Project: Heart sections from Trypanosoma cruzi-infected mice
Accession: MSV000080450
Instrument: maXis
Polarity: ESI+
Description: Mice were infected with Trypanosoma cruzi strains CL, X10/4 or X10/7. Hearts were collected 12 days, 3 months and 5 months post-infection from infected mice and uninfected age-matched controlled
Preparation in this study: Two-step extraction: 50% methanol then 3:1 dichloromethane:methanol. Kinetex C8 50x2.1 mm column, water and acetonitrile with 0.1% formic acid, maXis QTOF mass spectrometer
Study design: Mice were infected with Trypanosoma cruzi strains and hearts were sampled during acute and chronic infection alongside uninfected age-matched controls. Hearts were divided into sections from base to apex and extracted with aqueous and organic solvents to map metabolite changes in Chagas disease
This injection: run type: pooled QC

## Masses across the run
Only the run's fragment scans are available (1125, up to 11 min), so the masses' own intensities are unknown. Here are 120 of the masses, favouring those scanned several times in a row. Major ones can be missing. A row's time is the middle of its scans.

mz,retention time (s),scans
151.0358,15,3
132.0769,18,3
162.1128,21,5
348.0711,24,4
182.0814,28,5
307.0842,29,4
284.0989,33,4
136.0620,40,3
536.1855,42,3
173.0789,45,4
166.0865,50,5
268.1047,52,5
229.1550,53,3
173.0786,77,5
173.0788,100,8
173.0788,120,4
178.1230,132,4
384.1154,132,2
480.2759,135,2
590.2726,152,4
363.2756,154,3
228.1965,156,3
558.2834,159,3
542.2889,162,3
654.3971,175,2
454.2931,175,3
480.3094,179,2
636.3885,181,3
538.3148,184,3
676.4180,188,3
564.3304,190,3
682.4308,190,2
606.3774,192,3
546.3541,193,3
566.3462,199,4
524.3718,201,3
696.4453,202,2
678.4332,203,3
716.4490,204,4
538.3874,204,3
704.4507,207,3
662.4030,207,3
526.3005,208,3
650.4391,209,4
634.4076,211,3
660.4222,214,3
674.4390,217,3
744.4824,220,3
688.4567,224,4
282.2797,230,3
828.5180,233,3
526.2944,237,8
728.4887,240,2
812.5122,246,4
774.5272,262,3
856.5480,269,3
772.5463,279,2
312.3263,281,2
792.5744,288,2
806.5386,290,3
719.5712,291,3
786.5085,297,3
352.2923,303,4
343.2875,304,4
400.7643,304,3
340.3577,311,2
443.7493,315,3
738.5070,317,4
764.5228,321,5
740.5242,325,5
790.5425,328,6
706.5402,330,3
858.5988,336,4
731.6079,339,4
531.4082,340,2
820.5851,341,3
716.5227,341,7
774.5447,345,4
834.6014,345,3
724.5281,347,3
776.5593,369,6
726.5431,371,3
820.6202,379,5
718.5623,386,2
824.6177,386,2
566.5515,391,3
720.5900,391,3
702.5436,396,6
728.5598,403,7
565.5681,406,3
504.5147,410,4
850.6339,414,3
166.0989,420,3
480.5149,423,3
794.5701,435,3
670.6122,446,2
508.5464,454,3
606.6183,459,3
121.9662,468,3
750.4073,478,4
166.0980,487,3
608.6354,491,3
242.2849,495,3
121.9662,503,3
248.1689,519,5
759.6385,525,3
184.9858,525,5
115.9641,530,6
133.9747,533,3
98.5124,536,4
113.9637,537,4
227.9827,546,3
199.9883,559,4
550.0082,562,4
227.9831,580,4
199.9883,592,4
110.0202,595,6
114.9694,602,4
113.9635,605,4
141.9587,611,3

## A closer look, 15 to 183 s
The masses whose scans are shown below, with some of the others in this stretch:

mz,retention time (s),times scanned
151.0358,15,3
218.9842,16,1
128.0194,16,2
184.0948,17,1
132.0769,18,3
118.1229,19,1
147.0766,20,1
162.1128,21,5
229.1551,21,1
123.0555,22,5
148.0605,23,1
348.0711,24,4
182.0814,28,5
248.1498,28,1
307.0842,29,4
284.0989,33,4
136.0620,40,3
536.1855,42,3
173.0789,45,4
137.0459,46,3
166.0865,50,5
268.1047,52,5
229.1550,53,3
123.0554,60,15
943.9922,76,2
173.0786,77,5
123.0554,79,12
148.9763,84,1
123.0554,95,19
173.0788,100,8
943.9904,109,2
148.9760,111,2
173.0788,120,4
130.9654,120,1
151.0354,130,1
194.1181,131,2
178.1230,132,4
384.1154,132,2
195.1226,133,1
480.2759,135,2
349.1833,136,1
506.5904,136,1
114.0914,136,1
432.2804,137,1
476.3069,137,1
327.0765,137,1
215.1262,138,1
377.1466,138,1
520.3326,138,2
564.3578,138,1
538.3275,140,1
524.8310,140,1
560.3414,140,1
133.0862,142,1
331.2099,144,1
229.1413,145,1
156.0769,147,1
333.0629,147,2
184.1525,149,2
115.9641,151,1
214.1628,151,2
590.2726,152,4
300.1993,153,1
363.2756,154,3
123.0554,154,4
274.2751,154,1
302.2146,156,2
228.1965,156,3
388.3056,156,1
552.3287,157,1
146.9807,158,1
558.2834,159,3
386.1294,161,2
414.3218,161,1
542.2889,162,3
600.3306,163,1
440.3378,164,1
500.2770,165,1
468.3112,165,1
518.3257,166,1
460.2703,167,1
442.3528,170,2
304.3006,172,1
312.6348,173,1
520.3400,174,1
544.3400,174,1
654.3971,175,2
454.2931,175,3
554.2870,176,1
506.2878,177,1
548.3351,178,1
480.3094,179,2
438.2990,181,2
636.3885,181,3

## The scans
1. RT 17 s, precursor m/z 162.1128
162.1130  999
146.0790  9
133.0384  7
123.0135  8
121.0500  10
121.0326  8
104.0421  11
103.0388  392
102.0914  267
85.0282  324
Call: Ion formula C7H16NO3+; adduct and structure open. Estimated probability 1.00.
Assigned peaks: m/z 162.1130 precursor; m/z 103.0388 C4H7O3+ (loss of C3H9N); m/z 102.0914 C5H12NO+ (loss of C2H4O2); m/z 85.0282 C4H5O2+

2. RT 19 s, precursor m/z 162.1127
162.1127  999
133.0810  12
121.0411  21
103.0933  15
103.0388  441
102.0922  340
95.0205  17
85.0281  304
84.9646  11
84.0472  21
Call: Ion formula C7H16NO3+; adduct and structure open. Estimated probability 1.00.
Assigned peaks: m/z 162.1127 precursor; m/z 103.0388 C4H7O3+ (loss of C3H9N); m/z 102.0922 C5H12NO+ (loss of C2H4O2); m/z 85.0281 C4H5O2+

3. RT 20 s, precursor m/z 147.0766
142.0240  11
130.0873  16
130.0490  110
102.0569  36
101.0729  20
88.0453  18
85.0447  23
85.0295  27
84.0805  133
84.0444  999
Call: Neutral formula C5H10N2O3 ([M+H]+); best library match Glutamine, SMILES OC(=N)CCC(N)C(=O)O. Compound class: Organic acids and derivatives > Carboxylic acids and derivatives.
Assigned peaks: m/z 130.0490 C5H8NO3+ (loss of NH3); m/z 85.0295 C4H5O2+ (loss of CH6N2O); m/z 84.0444 C4H6NO+ (loss of CH5NO2)

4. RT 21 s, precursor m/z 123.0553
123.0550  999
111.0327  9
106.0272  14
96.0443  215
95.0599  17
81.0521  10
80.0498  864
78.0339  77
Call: [M+H]+ of C6H6N2O: Nicotinamide, NC(=O)c1cccnc1. Estimated probability 0.90. Likely class: Pyridines and derivatives.
Structure candidates for C6H6N2O [M+H]+, most likely first: 0.90 Nicotinamide, NC(=O)c1cccnc1; 0.10 something else
Assigned peaks: m/z 123.0550 precursor; m/z 96.0443 C5H6NO+ (loss of HCN); m/z 80.0498 C5H6N+ (loss of HNCO); m/z 78.0339 C5H4N+ (loss of CH3NO)

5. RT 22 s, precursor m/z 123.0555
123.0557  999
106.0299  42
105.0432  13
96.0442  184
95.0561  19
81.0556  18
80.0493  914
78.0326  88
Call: [M+H]+ of C6H6N2O: Nicotinamide, NC(=O)c1cccnc1. Estimated probability 0.90. Likely class: Pyridines and derivatives.
Structure candidates for C6H6N2O [M+H]+, most likely first: 0.90 Nicotinamide, NC(=O)c1cccnc1; 0.10 something else
Assigned peaks: m/z 123.0557 precursor; m/z 96.0442 C5H6NO+ (loss of HCN); m/z 80.0493 C5H6N+ (loss of HNCO)

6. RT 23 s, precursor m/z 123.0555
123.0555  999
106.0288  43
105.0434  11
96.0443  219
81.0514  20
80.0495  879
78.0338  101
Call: [M+H]+ of C6H6N2O: Nicotinamide, NC(=O)c1cccnc1. Estimated probability 0.91. Likely class: Pyridines and derivatives.
Structure candidates for C6H6N2O [M+H]+, most likely first: 0.91 Nicotinamide, NC(=O)c1cccnc1; 0.09 something else
Assigned peaks: m/z 123.0555 precursor; m/z 106.0288 C6H4NO+ (loss of NH3); m/z 96.0443 C5H6NO+ (loss of HCN); m/z 80.0495 C5H6N+ (loss of HNCO); m/z 78.0338 C5H4N+ (loss of CH3NO)

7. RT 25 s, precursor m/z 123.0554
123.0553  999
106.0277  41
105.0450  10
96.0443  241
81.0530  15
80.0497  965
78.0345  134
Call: [M+H]+ of C6H6N2O: Nicotinamide, NC(=O)c1cccnc1. Estimated probability 0.91. Likely class: Pyridines and derivatives.
Structure candidates for C6H6N2O [M+H]+, most likely first: 0.91 Nicotinamide, NC(=O)c1cccnc1; 0.09 something else
Assigned peaks: m/z 123.0553 precursor; m/z 96.0443 C5H6NO+ (loss of HCN); m/z 80.0497 C5H6N+ (loss of HNCO); m/z 78.0345 C5H4N+ (loss of CH3NO)

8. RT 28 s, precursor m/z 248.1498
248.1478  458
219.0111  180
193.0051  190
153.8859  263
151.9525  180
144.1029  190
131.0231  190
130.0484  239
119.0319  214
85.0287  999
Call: Lipid: CAR 4:0;O (C11H21NO5, [M+H]+).
Assigned peaks: m/z 248.1478 precursor; m/z 144.1029 C7H14NO2+ (loss of C4H8O3); m/z 85.0287 C4H5O2+ (loss of C7H17NO3)

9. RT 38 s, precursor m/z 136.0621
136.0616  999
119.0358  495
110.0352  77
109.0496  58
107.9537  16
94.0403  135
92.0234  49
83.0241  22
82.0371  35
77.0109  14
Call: Putatively Adenine (C5H5N5, [M+H]+): Nc1ncnc2[nH]cnc12. Belongs to Imidazopyrimidines.
Assigned peaks: m/z 136.0616 precursor; m/z 119.0358 C5H3N4+ (loss of NH3); m/z 94.0403 C4H4N3+ (loss of CH2N2); m/z 92.0234 C4H2N3+ (loss of CH4N2)

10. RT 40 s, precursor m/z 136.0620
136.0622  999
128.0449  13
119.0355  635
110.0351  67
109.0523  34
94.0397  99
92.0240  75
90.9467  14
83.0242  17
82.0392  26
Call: [M+H]+, C5H5N5, Nc1ncnc2[nH]cnc12, Adenine [level 2]. Compound class: Imidazopyrimidines.
Assigned peaks: m/z 136.0622 precursor; m/z 119.0355 C5H3N4+ (loss of NH3); m/z 94.0397 C4H4N3+ (loss of CH2N2); m/z 92.0240 C4H2N3+ (loss of CH4N2); m/z 82.0392 C3H4N3+ (loss of C2H2N2)

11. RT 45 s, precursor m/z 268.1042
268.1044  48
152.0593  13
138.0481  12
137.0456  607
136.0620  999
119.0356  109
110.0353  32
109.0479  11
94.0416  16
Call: Ion formula C10H14N5O4+; adduct and structure open. Estimated probability 1.00. Likely class: Purine nucleosides.
Assigned peaks: m/z 268.1044 precursor; m/z 137.0456 C5H5N4O+ (loss of C5H9NO3); m/z 136.0620 C5H6N5+ (loss of C5H8O4); m/z 119.0356 C5H3N4+ (loss of C5H11NO4)

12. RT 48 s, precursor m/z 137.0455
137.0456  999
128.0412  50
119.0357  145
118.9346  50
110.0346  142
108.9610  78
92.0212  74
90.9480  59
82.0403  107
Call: Ion C5H5N4O+, likely [M+H]+ of C5H4N4O; structure open. Estimated probability 0.92.
Structure candidates for C5H4N4O [M+H]+, most likely first: 0.24 Hypoxanthine, Oc1ncnc2nc[nH]c12; 0.11 Allopurinol, Oc1ncnc2n[nH]cc12; 0.06 1H-imidazo[4,5-d][1,2,6]oxadiazepine, C1=NOC=Nc2nc[nH]c21; 0.05 3H-[1,2,4]triazolo[1,5-c]pyrimidin-7-one, O=c1cc2nc[nH]n2cn1; 0.04 2-Hydroxypurine, O=c1ncc2[nH]cnc2[nH]1; 0.50 something else
Assigned peaks: m/z 137.0456 precursor; m/z 119.0357 C5H3N4+ (loss of H2O); m/z 110.0346 C4H4N3O+ (loss of HCN); m/z 82.0403 C3H4N3+ (loss of C2HNO)

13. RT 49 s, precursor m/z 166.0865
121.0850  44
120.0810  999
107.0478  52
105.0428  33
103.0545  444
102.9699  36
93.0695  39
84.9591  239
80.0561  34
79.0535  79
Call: C9H11NO2, seen as [M+H]+. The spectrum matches Phenylalanine, NC(Cc1ccccc1)C(=O)O (MSI level 2). (Organic acids and derivatives > Carboxylic acids and derivatives).
Assigned peaks: m/z 120.0810 C8H10N+ phenylalanine immonium; m/z 103.0545 C8H7+ (loss of CH5NO2); m/z 93.0695 C7H9+ (*Cc1ccccc1); m/z 79.0535 C6H7+ (*c1ccccc1)

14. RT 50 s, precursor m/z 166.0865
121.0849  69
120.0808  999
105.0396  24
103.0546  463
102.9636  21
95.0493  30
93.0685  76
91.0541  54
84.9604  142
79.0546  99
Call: Neutral formula C9H11NO2 ([M+H]+); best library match Phenylalanine, SMILES NC(Cc1ccccc1)C(=O)O. Belongs to Organic acids and derivatives / Carboxylic acids and derivatives.
Assigned peaks: m/z 120.0808 C8H10N+ phenylalanine immonium; m/z 103.0546 C8H7+ (loss of CH5NO2); m/z 95.0493 C6H7O+ (loss of C3H5NO); m/z 91.0541 C7H7+ benzyl/tropylium; m/z 79.0546 C6H7+ (*c1ccccc1)

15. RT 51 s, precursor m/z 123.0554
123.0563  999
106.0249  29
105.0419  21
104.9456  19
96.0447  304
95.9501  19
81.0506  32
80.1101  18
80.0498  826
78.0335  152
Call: [M+H]+ of C6H6N2O: Nicotinamide, NC(=O)c1cccnc1. Estimated probability 0.90. Likely class: Pyridines and derivatives.
Structure candidates for C6H6N2O [M+H]+, most likely first: 0.90 Nicotinamide, NC(=O)c1cccnc1; 0.10 something else
Assigned peaks: m/z 123.0563 precursor; m/z 96.0447 C5H6NO+ (loss of HCN); m/z 80.0498 C5H6N+ (loss of HNCO); m/z 78.0335 C5H4N+ (loss of CH3NO)

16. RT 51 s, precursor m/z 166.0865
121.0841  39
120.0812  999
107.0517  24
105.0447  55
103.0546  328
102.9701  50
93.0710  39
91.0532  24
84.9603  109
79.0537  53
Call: Putatively Phenylalanine (C9H11NO2, [M+H]+): NC(Cc1ccccc1)C(=O)O. Compound class: Organic acids and derivatives > Carboxylic acids and derivatives.
Assigned peaks: m/z 120.0812 C8H10N+ phenylalanine immonium; m/z 103.0546 C8H7+ (loss of CH5NO2); m/z 79.0537 C6H7+ (*c1ccccc1)

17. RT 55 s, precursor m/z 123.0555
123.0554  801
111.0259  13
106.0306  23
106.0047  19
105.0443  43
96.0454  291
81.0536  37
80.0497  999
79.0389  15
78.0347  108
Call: [M+H]+ of C6H6N2O: Nicotinamide, NC(=O)c1cccnc1. Estimated probability 0.91. Likely class: Pyridines and derivatives.
Structure candidates for C6H6N2O [M+H]+, most likely first: 0.91 Nicotinamide, NC(=O)c1cccnc1; 0.09 something else
Assigned peaks: m/z 123.0554 precursor; m/z 105.0443 C6H5N2+ (loss of H2O); m/z 96.0454 C5H6NO+ (loss of HCN); m/z 80.0497 C5H6N+ (loss of HNCO); m/z 78.0347 C5H4N+ (loss of CH3NO)

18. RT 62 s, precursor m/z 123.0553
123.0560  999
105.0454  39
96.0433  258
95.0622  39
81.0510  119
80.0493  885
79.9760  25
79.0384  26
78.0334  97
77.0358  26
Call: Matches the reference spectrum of Nicotinamide. Formula C6H6N2O, ion [M+H]+, structure NC(=O)c1cccnc1. Could also be Isonicotinamide (NC(=O)c1ccncc1). Class: Pyridines and derivatives.
Assigned peaks: m/z 123.0560 precursor; m/z 80.0493 C5H6N+ (loss of HNCO); m/z 78.0334 C5H4N+ (loss of CH3NO)

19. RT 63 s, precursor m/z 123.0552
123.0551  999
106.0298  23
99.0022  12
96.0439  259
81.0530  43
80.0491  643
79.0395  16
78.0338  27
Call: [M+H]+ of C6H6N2O: Nicotinamide, NC(=O)c1cccnc1. Estimated probability 0.90. Likely class: Pyridines and derivatives.
Structure candidates for C6H6N2O [M+H]+, most likely first: 0.90 Nicotinamide, NC(=O)c1cccnc1; 0.10 something else
Assigned peaks: m/z 123.0551 precursor; m/z 96.0439 C5H6NO+ (loss of HCN); m/z 80.0491 C5H6N+ (loss of HNCO); m/z 78.0338 C5H4N+ (loss of CH3NO)

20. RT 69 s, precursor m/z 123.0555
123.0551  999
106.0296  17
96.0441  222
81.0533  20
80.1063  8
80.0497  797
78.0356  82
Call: [M+H]+ of C6H6N2O: Nicotinamide, NC(=O)c1cccnc1. Estimated probability 0.90. Likely class: Pyridines and derivatives.
Structure candidates for C6H6N2O [M+H]+, most likely first: 0.90 Nicotinamide, NC(=O)c1cccnc1; 0.10 something else
Assigned peaks: m/z 123.0551 precursor; m/z 96.0441 C5H6NO+ (loss of HCN); m/z 80.0497 C5H6N+ (loss of HNCO)

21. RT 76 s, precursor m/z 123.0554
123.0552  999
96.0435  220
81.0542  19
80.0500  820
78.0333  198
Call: [M+H]+ of C6H6N2O: Nicotinamide, NC(=O)c1cccnc1. Estimated probability 0.91. Likely class: Pyridines and derivatives.
Structure candidates for C6H6N2O [M+H]+, most likely first: 0.91 Nicotinamide, NC(=O)c1cccnc1; 0.09 something else
Assigned peaks: m/z 123.0552 precursor; m/z 96.0435 C5H6NO+ (loss of HCN); m/z 80.0500 C5H6N+ (loss of HNCO); m/z 78.0333 C5H4N+ (loss of CH3NO)

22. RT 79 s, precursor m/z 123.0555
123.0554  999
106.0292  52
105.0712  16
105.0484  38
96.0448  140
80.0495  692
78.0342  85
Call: [M+H]+ of C6H6N2O: Nicotinamide, NC(=O)c1cccnc1. Estimated probability 0.90. Likely class: Pyridines and derivatives.
Structure candidates for C6H6N2O [M+H]+, most likely first: 0.90 Nicotinamide, NC(=O)c1cccnc1; 0.10 something else
Assigned peaks: m/z 123.0554 precursor; m/z 106.0292 C6H4NO+ (loss of NH3); m/z 96.0448 C5H6NO+ (loss of HCN); m/z 80.0495 C5H6N+ (loss of HNCO); m/z 78.0342 C5H4N+ (loss of CH3NO)

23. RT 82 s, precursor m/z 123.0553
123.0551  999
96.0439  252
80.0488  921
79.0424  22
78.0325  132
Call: [M+H]+ of C6H6N2O: Nicotinamide, NC(=O)c1cccnc1. Estimated probability 0.90. Likely class: Pyridines and derivatives.
Structure candidates for C6H6N2O [M+H]+, most likely first: 0.90 Nicotinamide, NC(=O)c1cccnc1; 0.10 something else
Assigned peaks: m/z 123.0551 precursor; m/z 96.0439 C5H6NO+ (loss of HCN); m/z 80.0488 C5H6N+ (loss of HNCO)

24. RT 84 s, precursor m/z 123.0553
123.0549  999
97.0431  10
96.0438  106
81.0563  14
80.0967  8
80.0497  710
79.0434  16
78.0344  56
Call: [M+H]+ of C6H6N2O: Nicotinamide, NC(=O)c1cccnc1. Estimated probability 0.90. Likely class: Pyridines and derivatives.
Structure candidates for C6H6N2O [M+H]+, most likely first: 0.90 Nicotinamide, NC(=O)c1cccnc1; 0.10 something else
Assigned peaks: m/z 123.0549 precursor; m/z 96.0438 C5H6NO+ (loss of HCN); m/z 80.0497 C5H6N+ (loss of HNCO); m/z 78.0344 C5H4N+ (loss of CH3NO)

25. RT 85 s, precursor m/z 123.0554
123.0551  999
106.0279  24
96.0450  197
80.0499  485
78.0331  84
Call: [M+H]+ of C6H6N2O: Nicotinamide, NC(=O)c1cccnc1. Estimated probability 0.90. Likely class: Pyridines and derivatives.
Structure candidates for C6H6N2O [M+H]+, most likely first: 0.90 Nicotinamide, NC(=O)c1cccnc1; 0.10 something else
Assigned peaks: m/z 123.0551 precursor; m/z 106.0279 C6H4NO+ (loss of NH3); m/z 96.0450 C5H6NO+ (loss of HCN); m/z 80.0499 C5H6N+ (loss of HNCO); m/z 78.0331 C5H4N+ (loss of CH3NO)

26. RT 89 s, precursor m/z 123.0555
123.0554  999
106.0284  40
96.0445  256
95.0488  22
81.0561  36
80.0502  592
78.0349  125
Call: [M+H]+ of C6H6N2O: Nicotinamide, NC(=O)c1cccnc1. Estimated probability 0.91. Likely class: Pyridines and derivatives.
Structure candidates for C6H6N2O [M+H]+, most likely first: 0.91 Nicotinamide, NC(=O)c1cccnc1; 0.09 something else
Assigned peaks: m/z 123.0554 precursor; m/z 106.0284 C6H4NO+ (loss of NH3); m/z 96.0445 C5H6NO+ (loss of HCN); m/z 80.0502 C5H6N+ (loss of HNCO)

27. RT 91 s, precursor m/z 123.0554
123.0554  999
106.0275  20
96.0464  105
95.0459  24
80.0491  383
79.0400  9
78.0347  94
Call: [M+H]+ of C6H6N2O: Nicotinamide, NC(=O)c1cccnc1. Estimated probability 0.90. Likely class: Pyridines and derivatives.
Structure candidates for C6H6N2O [M+H]+, most likely first: 0.90 Nicotinamide, NC(=O)c1cccnc1; 0.10 something else
Assigned peaks: m/z 123.0554 precursor; m/z 80.0491 C5H6N+ (loss of HNCO); m/z 78.0347 C5H4N+ (loss of CH3NO)

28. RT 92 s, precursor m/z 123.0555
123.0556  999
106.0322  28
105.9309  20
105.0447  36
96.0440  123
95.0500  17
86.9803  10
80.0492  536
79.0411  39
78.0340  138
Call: [M+H]+ of C6H6N2O: Nicotinamide, NC(=O)c1cccnc1. Estimated probability 0.90. Likely class: Pyridines and derivatives.
Structure candidates for C6H6N2O [M+H]+, most likely first: 0.90 Nicotinamide, NC(=O)c1cccnc1; 0.10 something else
Assigned peaks: m/z 123.0556 precursor; m/z 105.0447 C6H5N2+ (loss of H2O); m/z 96.0440 C5H6NO+ (loss of HCN); m/z 80.0492 C5H6N+ (loss of HNCO); m/z 78.0340 C5H4N+ (loss of CH3NO)

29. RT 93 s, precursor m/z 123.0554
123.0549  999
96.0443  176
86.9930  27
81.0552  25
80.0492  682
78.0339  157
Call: [M+H]+ of C6H6N2O: Nicotinamide, NC(=O)c1cccnc1. Estimated probability 0.90. Likely class: Pyridines and derivatives.
Structure candidates for C6H6N2O [M+H]+, most likely first: 0.90 Nicotinamide, NC(=O)c1cccnc1; 0.10 something else
Assigned peaks: m/z 123.0549 precursor; m/z 96.0443 C5H6NO+ (loss of HCN); m/z 80.0492 C5H6N+ (loss of HNCO); m/z 78.0339 C5H4N+ (loss of CH3NO)

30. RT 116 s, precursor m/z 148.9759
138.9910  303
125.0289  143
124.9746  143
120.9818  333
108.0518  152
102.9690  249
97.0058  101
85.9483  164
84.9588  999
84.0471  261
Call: Reads as inorganic or metal-containing ion. Estimated probability 0.80.

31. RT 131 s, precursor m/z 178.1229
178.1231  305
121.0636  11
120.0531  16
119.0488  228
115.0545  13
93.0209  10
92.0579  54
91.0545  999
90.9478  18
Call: Ion formula C11H16NO+; adduct and structure open. Estimated probability 0.99.
Structure candidates for C11H16NO [M]+, most likely first: 0.38 (2-formylphenyl)methyl-trimethylazanium, C[N+](C)(C)Cc1ccccc1C=O; 0.25 (4-formylphenyl)methyl-trimethylazanium, C[N+](C)(C)Cc1ccc(C=O)cc1; 0.05 trimethyl-(2-oxo-1-phenylethyl)azanium, C[N+](C)(C)C(C=O)c1ccccc1; 0.05 trimethyl(phenacyl)azanium, C[N+](C)(C)CC(=O)c1ccccc1; 0.27 something else
Assigned peaks: m/z 178.1231 precursor; m/z 119.0488 C8H7O+ (loss of C3H9N); m/z 91.0545 C7H7+ (loss of C4H9NO)

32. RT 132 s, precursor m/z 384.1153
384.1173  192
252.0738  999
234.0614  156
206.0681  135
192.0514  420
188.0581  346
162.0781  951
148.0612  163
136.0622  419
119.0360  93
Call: Formula C14H17N5O8, ion [M+H]+. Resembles S-N6-succinyladenosine (O=C(O)CC(Nc1ncnc2c1ncn2C1OC(CO)C(O)C1O)C(=O)O) but not peak for peak; possibly an isomer. Compound class: Nucleosides, nucleotides, and analogues / Purine nucleosides.
Assigned peaks: m/z 384.1173 precursor; m/z 252.0738 C9H10N5O4+ (loss of C5H8O4); m/z 206.0681 C8H8N5O2+ (loss of C6H10O6); m/z 192.0514 C7H6N5O2+ (loss of C7H12O6); m/z 188.0581 C10H8N2O2+•; m/z 162.0781 C7H8N5+; m/z 136.0622 C5H6N5+; m/z 119.0360 C5H3N4+

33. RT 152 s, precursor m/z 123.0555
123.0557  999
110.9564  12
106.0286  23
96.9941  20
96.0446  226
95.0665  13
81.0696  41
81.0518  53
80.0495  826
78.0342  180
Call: Ion formula C6H7N2O+; adduct and structure open. Estimated probability 1.00. Likely class: Pyridines and derivatives.
Assigned peaks: m/z 123.0557 precursor; m/z 96.0446 C5H6NO+ (loss of HCN); m/z 80.0495 C5H6N+ (loss of HNCO); m/z 78.0342 C5H4N+ (loss of CH3NO)

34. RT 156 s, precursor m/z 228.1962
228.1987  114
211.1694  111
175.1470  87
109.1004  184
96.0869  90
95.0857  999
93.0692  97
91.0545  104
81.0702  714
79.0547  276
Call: Ion formula C13H26NO2+; adduct and structure open. Estimated probability 0.98.
Assigned peaks: m/z 228.1987 precursor; m/z 211.1694 C13H23O2+ (loss of NH3); m/z 109.1004 C8H13+ (loss of C5H13NO2); m/z 95.0857 C7H11+ (loss of C6H15NO2); m/z 93.0692 C7H9+; m/z 91.0545 C7H7+; m/z 81.0702 C6H9+ (loss of C7H17NO2); m/z 79.0547 C6H7+

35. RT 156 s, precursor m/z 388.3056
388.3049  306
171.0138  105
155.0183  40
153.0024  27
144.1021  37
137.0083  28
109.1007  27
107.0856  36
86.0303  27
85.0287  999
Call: Lipid: CAR 14:0;O (C21H41NO5, [M+H]+).
Assigned peaks: m/z 388.3049 precursor; m/z 85.0287 C4H5O2+

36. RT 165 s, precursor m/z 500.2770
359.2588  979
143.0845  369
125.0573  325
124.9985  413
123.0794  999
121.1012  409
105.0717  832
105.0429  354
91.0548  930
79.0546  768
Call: [M+H]+ of LPE 20:5, C25H42NO7P (rule-based lipid annotation). The chain is known only by its carbons and double bonds.
Assigned peaks: m/z 359.2588 C23H35O3+ (loss of C2H8NO4P); m/z 121.1012 C9H13+; m/z 91.0548 C7H7+; m/z 79.0546 C6H7+

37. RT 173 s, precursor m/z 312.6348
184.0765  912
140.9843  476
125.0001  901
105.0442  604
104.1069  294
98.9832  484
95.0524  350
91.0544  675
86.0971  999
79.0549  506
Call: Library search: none. No formula scored well. Fragments with one fitting formula: 105.0442 C6H5N2+, 104.1069 C5H14NO+, 91.0544 C7H7+, 86.0971 C5H12N+, 79.0549 C6H7+.

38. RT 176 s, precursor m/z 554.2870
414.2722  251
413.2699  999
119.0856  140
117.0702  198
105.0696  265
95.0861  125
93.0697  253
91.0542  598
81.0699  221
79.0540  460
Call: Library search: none. Tentative formulas, best first: C30H40N3O7+, score 0.15. Fragments with one fitting formula: 119.0856 C9H11+, 117.0702 C9H9+, 105.0696 C8H9+, 95.0861 C7H11+, 93.0697 C7H9+, 91.0542 C7H7+, 81.0699 C6H9+, 79.0540 C6H7+.

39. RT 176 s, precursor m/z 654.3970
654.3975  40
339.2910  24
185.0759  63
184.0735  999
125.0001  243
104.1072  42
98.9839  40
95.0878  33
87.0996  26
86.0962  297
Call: Tentative composition C31H61NO11P+. Another ion of the same compound would help confirm this. Estimated probability 0.72.
Assigned peaks: m/z 654.3975 precursor; m/z 104.1072 C5H14NO+; m/z 98.9839 H4O4P+; m/z 86.0962 C5H12N+

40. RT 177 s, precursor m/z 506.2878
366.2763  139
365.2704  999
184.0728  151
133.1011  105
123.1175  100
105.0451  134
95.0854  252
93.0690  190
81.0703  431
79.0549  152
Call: Ion formula C24H45NO8P+; adduct and structure open. Estimated probability 0.97. Likely class: Glycerophospholipids.
Assigned peaks: m/z 365.2704 C22H37O4+ (loss of C2H8NO4P); m/z 133.1011 C10H13+; m/z 123.1175 C9H15+; m/z 95.0854 C7H11+; m/z 93.0690 C7H9+; m/z 81.0703 C6H9+; m/z 79.0549 C6H7+

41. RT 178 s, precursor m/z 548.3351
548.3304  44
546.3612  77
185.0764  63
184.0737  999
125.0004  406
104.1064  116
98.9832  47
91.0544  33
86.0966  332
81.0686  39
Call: Ion formula C27H51NO8P+; adduct and structure open. Estimated probability 0.94.
Assigned peaks: m/z 548.3304 precursor; m/z 104.1064 C5H14NO+; m/z 86.0966 C5H12N+

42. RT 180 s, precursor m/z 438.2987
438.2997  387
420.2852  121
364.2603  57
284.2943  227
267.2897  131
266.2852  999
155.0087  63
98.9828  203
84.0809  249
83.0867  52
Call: Ion formula C21H45NO6P+; adduct and structure open. This scan alone may not settle the call. Estimated probability 0.91.
Assigned peaks: m/z 438.2997 precursor; m/z 364.2603 C18H39NO4P+ (loss of C3H6O2); m/z 284.2943 C18H38NO+ (loss of C3H7O5P); m/z 266.2852 C18H36N+ (loss of C3H9O6P); m/z 84.0809 C5H10N+

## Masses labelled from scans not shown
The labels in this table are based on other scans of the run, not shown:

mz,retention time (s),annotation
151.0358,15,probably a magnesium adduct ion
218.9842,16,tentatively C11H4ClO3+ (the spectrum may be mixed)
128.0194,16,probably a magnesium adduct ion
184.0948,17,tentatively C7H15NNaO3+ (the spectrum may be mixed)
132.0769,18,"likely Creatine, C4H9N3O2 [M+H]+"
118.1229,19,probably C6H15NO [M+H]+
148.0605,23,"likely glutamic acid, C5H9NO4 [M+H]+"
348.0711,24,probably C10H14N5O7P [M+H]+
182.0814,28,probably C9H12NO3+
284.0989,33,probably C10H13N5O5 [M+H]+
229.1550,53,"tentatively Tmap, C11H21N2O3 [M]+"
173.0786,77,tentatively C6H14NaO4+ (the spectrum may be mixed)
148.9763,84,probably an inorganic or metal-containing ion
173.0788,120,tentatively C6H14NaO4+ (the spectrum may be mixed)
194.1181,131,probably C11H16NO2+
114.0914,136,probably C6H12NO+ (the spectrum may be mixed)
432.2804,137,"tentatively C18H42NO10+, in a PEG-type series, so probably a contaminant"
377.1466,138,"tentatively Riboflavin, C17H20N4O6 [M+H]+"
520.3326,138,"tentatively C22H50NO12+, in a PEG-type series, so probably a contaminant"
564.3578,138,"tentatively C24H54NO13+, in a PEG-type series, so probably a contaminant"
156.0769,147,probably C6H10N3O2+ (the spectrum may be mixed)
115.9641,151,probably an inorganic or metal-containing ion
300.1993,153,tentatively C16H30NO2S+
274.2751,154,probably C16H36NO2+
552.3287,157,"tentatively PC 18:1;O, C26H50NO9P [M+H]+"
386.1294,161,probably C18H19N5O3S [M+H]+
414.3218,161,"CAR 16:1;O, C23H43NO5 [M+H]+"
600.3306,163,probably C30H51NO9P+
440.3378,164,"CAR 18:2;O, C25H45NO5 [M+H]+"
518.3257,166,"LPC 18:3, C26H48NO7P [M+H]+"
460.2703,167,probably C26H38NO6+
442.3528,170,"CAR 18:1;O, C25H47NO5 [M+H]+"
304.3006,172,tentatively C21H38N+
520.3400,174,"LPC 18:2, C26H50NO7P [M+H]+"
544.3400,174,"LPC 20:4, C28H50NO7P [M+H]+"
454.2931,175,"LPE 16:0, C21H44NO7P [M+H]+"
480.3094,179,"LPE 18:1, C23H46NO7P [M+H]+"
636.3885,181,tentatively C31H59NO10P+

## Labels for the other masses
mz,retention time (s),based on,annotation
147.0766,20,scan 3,"putatively Glutamine, C5H10N2O3 [M+H]+"
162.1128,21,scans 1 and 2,C7H16NO3+
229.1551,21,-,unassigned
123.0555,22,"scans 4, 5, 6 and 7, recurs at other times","Nicotinamide, C6H6N2O [M+H]+ (perhaps background, or a peak's tail)"
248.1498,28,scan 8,"CAR 4:0;O, C11H21NO5 [M+H]+"
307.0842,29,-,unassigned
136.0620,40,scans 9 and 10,"putatively Adenine, C5H5N5 [M+H]+"
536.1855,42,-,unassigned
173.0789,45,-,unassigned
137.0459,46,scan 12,probably C5H4N4O [M+H]+
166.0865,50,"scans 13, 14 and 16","putatively Phenylalanine, C9H11NO2 [M+H]+"
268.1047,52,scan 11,C10H14N5O4+
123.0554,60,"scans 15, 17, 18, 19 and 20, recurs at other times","Nicotinamide, C6H6N2O [M+H]+ (perhaps background, or a peak's tail)"
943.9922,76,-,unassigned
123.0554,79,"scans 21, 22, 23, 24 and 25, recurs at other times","Nicotinamide, C6H6N2O [M+H]+ (perhaps background, or a peak's tail)"
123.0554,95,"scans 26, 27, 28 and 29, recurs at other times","Nicotinamide, C6H6N2O [M+H]+ (perhaps background, or a peak's tail)"
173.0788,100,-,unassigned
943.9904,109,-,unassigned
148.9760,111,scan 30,probably an inorganic or metal-containing ion
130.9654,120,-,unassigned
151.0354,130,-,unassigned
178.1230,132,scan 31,C11H16NO+
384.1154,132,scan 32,"tentatively S-N6-succinyladenosine or an isomer, C14H17N5O8 [M+H]+"
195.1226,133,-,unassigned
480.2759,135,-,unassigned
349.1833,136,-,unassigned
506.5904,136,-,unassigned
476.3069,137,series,"likely a PEG-type polymer or detergent, one of a series 44.026 Da apart in neutral mass"
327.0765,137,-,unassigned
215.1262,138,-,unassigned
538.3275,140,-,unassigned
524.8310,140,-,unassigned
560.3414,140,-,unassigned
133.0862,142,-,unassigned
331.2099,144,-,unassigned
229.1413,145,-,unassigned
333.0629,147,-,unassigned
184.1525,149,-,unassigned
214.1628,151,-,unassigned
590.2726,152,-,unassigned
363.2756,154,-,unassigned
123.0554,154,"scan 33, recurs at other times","C6H7N2O+ (perhaps background, or a peak's tail)"
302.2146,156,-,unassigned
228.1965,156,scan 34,C13H26NO2+
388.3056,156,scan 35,"CAR 14:0;O, C21H41NO5 [M+H]+"
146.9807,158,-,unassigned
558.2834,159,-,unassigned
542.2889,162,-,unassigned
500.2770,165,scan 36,"LPE 20:5, C25H42NO7P [M+H]+"
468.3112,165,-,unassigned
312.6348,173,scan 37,unassigned
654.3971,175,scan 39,tentatively C31H61NO11P+
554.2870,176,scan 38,unassigned
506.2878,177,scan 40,C24H45NO8P+
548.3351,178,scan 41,C27H51NO8P+
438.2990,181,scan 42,probably C21H45NO6P+